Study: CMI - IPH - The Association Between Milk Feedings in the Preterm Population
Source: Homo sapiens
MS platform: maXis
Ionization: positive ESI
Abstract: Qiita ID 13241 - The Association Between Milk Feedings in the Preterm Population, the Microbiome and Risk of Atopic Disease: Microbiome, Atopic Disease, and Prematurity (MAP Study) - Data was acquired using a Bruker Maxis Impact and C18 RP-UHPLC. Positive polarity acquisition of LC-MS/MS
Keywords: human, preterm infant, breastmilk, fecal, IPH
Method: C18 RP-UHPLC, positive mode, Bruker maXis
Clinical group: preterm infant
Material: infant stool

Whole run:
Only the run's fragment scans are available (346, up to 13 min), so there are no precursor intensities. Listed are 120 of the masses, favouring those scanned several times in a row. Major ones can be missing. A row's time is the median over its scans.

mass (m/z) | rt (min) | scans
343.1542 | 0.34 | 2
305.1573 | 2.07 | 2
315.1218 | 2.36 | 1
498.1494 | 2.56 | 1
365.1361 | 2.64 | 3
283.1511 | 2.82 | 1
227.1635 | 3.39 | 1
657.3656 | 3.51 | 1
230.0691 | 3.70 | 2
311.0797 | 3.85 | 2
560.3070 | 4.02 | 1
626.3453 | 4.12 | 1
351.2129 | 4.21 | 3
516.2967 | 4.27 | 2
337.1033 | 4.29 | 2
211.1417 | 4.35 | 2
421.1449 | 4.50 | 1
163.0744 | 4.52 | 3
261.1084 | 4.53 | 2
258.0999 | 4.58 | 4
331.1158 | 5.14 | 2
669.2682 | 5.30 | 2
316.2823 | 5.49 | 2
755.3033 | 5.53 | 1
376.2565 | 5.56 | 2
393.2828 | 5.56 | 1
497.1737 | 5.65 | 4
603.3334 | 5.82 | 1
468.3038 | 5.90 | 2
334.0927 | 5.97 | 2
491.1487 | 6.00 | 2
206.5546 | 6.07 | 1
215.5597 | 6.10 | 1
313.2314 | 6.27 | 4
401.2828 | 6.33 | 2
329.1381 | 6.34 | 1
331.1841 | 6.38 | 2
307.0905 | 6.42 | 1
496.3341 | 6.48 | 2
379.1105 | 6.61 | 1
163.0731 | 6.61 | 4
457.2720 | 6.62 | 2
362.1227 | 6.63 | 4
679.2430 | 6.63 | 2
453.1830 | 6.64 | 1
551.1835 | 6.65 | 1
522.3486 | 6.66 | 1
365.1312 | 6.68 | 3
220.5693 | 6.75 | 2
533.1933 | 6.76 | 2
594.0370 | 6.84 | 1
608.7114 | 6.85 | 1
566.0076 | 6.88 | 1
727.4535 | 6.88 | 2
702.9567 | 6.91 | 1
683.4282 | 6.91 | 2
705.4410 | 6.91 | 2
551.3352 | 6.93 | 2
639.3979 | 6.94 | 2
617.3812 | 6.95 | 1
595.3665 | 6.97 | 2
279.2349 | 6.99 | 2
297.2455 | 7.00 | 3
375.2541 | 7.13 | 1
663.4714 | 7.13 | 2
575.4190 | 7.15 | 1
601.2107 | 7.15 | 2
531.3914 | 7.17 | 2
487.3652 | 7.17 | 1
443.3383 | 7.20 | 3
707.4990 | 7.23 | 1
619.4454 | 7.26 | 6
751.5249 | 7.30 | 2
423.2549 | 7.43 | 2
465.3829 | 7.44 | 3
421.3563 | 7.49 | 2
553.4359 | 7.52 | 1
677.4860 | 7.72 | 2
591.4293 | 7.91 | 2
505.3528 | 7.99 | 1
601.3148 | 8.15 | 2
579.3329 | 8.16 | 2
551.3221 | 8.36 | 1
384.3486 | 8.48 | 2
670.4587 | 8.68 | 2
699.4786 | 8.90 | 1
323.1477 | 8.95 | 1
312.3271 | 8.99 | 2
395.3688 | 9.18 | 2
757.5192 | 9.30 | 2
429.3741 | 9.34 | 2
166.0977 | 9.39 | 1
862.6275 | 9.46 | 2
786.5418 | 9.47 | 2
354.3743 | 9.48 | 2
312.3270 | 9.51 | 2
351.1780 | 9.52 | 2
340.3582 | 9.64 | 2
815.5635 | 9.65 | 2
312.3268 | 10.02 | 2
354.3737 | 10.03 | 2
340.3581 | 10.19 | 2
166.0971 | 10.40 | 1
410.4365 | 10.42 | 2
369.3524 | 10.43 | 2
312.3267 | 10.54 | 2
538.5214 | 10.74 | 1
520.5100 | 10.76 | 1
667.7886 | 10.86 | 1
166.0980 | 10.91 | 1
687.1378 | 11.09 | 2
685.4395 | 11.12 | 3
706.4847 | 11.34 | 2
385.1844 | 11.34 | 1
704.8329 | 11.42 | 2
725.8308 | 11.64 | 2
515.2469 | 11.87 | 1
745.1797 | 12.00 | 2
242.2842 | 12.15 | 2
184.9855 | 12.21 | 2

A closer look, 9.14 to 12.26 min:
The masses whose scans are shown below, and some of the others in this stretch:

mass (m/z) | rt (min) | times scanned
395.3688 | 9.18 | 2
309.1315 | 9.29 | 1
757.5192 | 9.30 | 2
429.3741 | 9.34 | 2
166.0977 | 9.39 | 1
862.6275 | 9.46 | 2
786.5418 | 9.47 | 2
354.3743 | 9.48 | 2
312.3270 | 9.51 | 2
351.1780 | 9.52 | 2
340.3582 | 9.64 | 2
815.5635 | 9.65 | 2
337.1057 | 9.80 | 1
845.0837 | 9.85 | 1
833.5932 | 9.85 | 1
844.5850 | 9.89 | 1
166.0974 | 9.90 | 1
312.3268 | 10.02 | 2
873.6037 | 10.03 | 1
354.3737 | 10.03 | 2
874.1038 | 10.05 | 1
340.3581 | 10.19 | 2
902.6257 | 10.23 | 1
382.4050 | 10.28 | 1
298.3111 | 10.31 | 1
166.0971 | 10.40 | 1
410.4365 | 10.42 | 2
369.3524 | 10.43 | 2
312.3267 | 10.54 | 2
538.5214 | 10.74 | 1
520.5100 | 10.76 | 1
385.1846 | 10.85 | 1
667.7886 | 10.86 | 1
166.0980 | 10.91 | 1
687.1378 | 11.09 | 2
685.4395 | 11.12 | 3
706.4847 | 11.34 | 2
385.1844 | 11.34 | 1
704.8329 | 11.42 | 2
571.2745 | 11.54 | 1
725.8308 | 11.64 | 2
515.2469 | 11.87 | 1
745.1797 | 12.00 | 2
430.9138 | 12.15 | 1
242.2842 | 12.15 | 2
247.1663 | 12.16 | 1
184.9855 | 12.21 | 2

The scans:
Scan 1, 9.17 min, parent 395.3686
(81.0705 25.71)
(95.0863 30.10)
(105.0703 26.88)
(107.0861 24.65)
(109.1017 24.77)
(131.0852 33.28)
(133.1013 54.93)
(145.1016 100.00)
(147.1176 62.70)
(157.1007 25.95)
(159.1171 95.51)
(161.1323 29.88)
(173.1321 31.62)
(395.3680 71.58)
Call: C29H47+; most likely C29H50O2 as [M+H-2H2O]+. No structure assigned.

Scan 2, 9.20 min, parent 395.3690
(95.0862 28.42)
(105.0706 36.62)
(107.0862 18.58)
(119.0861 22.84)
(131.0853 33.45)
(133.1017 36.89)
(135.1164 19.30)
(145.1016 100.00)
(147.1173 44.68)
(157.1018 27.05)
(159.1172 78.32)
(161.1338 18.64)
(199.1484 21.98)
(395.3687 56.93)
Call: Assigned product ions: 159.1172 C12H15+, 147.1173 C11H15+, 145.1016 C11H13+, 133.1017 C10H13+. C29H47+; most likely C29H50O2 as [M+H-2H2O]+. No structure assigned.

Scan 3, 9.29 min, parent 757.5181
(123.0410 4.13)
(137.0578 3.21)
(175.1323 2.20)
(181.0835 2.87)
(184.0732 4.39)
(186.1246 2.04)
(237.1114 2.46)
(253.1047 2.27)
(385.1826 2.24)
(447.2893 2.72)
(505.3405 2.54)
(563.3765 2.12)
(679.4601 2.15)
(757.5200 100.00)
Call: No formula scored well. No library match.

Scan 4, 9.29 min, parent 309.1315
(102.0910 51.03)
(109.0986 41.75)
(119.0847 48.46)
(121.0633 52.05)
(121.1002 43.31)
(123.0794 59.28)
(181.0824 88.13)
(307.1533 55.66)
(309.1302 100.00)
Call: Ion formula probably C14H22NaO6+. A better scan would help confirm this.

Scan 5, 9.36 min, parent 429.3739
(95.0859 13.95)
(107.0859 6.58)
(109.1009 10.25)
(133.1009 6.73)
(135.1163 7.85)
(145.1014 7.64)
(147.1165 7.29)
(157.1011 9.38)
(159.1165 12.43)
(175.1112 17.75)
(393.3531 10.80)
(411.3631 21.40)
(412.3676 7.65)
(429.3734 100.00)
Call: Mass differences fit H2O to 411.3631, 2 H2O to 393.3531. Fragments: 411.3631 C29H47O+, 175.1112 C12H15O+. [M+H]+ of C29H48O2; a weak lead is CCC(CCC(C)C1CCC2C3C(=O)C=C4CC(O)CCC4(C)C3CCC12C)C(C)C or something close to it.
Ranked candidates for C29H48O2 [M+H]+: 24% CCC(CCC(C)C1CCC2C3C(=O)C=C4CC(O)CCC4(C)C3CCC12C)C(C)C | 10% 6alpha-hydroxystigmast-4-en-3-one, CCC(CCC(C)C1CCC2C3CC(O)C4=CC(=O)CCC4(C)C3CCC12C)C(C)C | 5% CCC(CCC(C)C1CCC2C3C(C=O)=C4CC(O)CCC4(C)C3CCC12C)C(C)C | 61% not listed

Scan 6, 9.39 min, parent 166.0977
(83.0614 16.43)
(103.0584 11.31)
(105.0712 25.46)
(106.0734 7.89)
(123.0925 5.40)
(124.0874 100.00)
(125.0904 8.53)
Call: Mass differences fit C2H2O to 124.0874. Ion formula probably C8H12N3O+.

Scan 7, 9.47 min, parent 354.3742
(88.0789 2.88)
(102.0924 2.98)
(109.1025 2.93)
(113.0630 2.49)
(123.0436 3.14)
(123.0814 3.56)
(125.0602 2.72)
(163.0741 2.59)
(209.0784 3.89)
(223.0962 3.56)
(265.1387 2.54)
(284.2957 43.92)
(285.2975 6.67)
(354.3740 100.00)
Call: [M+H]+ of C23H47NO; probably amylamine-C18:0, CCCCCCCCCCCCCCCCCC(=O)NCCCCC or a near isomer.

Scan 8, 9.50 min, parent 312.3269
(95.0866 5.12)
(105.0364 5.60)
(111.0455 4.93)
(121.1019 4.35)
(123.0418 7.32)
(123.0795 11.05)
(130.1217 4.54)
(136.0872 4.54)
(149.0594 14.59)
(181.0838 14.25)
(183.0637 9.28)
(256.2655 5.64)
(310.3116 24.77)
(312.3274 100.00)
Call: Mass differences fit C4H8 to 256.2655. Fragment formulas: 130.1217 C7H16NO+, 95.0866 C7H11+. C20H42NO+; most likely C20H41NO as [M+H]+. No structure assigned.

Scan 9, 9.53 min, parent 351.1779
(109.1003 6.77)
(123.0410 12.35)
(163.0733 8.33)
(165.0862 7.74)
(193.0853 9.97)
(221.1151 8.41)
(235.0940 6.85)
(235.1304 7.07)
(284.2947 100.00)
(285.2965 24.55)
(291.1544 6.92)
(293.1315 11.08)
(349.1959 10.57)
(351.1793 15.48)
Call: Ion formula probably C17H28NaO6+. The call may need more than this one scan. Much of the strong signal is not assigned to this ion.

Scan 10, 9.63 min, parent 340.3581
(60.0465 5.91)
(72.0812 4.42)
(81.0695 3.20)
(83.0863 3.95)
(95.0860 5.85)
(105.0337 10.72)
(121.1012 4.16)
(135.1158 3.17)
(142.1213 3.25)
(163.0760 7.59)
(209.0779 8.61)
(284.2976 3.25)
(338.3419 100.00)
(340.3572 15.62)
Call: Assigned ions: 121.1012 C9H13+, 95.0860 C7H11+, 72.0812 C4H10N+. Ion formula C22H46NO+; adduct and structure open.

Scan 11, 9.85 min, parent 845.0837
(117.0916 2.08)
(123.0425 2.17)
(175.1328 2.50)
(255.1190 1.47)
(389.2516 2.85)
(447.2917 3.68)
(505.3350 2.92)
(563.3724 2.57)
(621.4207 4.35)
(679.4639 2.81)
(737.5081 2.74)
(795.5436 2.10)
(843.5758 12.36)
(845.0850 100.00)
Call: Low-mass fragments fit 117.0916 C6H13O2+. No formula scored well. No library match.

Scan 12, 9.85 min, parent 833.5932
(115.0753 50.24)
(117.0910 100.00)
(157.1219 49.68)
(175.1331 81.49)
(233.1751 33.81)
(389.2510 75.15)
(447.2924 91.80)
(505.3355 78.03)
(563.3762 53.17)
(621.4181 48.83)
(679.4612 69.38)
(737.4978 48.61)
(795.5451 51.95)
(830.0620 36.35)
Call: No formula scored well. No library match.

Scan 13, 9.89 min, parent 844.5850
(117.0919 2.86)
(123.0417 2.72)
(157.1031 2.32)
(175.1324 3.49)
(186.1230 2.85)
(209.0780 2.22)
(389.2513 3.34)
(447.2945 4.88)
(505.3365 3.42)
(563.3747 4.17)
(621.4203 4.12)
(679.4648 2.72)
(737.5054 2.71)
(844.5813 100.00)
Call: Low-mass fragments fit 117.0919 C6H13O2+. No formula scored well. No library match.

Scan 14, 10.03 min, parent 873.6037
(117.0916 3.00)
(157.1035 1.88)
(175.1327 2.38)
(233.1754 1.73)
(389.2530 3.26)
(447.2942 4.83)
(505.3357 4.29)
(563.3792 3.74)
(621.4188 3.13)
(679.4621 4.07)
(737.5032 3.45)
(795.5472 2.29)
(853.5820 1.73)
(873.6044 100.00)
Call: Low-mass fragments fit 117.0916 C6H13O2+. No formula scored well. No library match.

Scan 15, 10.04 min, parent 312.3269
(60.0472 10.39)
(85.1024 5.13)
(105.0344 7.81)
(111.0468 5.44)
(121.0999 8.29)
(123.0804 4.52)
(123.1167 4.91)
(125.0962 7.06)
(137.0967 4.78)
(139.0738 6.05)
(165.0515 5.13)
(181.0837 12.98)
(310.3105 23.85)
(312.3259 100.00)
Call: Assigned ions: 125.0962 C8H13O+, 123.1167 C9H15+. Ion formula probably C20H42NO+.

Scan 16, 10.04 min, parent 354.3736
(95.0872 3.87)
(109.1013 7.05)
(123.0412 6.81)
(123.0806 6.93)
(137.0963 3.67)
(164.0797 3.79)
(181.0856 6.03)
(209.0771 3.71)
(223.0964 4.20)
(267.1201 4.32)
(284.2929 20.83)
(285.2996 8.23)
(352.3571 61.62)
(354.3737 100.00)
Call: Fragments: 284.2929 C18H38NO+, 109.1013 C8H13+. Ion formula probably C23H48NO+.

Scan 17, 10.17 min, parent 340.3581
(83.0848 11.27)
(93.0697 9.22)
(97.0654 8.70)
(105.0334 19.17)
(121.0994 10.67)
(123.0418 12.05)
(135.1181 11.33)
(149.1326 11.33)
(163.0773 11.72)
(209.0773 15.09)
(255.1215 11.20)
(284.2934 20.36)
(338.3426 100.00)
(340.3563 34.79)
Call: Ion formula C22H46NO+; adduct and structure open. A better scan would help confirm this.

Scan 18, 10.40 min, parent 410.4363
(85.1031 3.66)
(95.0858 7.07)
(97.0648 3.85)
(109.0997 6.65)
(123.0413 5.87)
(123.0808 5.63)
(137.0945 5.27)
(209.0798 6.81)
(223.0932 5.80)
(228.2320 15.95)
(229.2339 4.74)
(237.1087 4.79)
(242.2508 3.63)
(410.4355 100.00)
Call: Low-mass fragments fit 123.0808 C8H11O+, 95.0858 C7H11+. No formula scored well. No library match.

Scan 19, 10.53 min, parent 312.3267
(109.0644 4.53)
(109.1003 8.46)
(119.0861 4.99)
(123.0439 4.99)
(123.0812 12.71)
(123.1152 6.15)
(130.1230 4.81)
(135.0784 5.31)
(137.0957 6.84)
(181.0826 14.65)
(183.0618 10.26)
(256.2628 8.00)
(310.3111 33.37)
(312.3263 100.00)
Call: Mass differences fit C4H8 to 256.2628. C20H42NO+; most likely C20H41NO as [M+H]+. No structure assigned.

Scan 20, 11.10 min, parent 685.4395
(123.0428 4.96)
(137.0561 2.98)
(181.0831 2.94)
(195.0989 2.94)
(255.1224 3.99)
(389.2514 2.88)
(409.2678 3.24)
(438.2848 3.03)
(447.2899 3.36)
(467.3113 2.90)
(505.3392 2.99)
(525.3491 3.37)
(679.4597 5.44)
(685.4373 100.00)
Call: Ion formula probably C42H63NaO4P+. Another ion of the same compound would help confirm this.

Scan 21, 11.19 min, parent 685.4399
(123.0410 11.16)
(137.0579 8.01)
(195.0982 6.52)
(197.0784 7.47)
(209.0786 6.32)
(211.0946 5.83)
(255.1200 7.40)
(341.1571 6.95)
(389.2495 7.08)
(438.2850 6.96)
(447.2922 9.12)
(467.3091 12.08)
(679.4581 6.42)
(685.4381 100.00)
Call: Ion formula probably C42H63NaO4P+. Another ion of the same compound would help confirm this.

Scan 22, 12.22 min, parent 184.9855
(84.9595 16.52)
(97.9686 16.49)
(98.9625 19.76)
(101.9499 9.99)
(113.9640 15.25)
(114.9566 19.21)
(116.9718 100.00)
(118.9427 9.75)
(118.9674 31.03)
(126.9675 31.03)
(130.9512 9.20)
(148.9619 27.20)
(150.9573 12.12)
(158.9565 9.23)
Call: Likely inorganic or metal-containing ion.

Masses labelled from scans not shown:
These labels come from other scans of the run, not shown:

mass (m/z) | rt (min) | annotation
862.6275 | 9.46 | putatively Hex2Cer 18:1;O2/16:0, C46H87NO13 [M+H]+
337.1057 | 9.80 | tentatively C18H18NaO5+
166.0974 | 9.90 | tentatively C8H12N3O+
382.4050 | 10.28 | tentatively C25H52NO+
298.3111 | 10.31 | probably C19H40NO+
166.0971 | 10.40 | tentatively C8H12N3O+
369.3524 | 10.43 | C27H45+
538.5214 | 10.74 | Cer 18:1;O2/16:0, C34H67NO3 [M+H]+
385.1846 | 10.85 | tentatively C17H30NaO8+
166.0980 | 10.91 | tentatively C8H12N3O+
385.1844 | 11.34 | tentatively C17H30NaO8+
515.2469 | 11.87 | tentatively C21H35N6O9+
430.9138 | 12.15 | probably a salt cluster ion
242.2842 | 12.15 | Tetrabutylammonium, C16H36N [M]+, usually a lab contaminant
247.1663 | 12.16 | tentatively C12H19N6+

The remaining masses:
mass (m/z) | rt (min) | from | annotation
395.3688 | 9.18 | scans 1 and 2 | probably C29H50O2 [M+H-2H2O]+
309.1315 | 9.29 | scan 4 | tentatively C14H22NaO6+
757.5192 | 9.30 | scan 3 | unknown
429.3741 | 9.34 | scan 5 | tentatively CCC(CCC(C)C1CCC2C3C(=O)C=C4CC(O)CCC4(C)C3CCC12C)C(C)C or an isomer, C29H48O2 [M+H]+
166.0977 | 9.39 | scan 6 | tentatively C8H12N3O+
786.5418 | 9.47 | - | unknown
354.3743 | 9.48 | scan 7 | likely amylamine-C18:0 or an isomer, C23H47NO [M+H]+
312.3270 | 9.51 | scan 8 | probably C20H41NO [M+H]+
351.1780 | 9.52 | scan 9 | tentatively C17H28NaO6+ (the spectrum may be mixed)
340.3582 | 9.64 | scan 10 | probably C22H46NO+
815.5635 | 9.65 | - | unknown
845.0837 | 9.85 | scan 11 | unknown
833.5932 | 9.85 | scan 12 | unknown
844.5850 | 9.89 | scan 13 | unknown
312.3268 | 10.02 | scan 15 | tentatively C20H42NO+
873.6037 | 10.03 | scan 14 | unknown
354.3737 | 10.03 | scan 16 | tentatively C23H48NO+
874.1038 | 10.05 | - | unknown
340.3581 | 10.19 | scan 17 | probably C22H46NO+
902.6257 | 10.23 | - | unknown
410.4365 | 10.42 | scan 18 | unknown
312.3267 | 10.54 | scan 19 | probably C20H41NO [M+H]+
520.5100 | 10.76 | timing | probably [M+H-H2O]+ of the molecule that gives 538.5214 (Cer 18:1;O2/16:0)
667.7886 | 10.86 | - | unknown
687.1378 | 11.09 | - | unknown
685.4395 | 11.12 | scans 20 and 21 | tentatively C42H63NaO4P+
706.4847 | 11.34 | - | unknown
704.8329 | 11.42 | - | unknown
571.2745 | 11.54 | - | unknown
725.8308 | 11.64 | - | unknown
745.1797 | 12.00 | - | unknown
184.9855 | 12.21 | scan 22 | probably an inorganic or metal-containing ion

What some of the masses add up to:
- At 10.74 min, 2 masses probably come from one molecule, Cer 18:1;O2/16:0 (C34H67NO3): 538.5214 [M+H]+ and 520.5100 [M+H-H2O]+.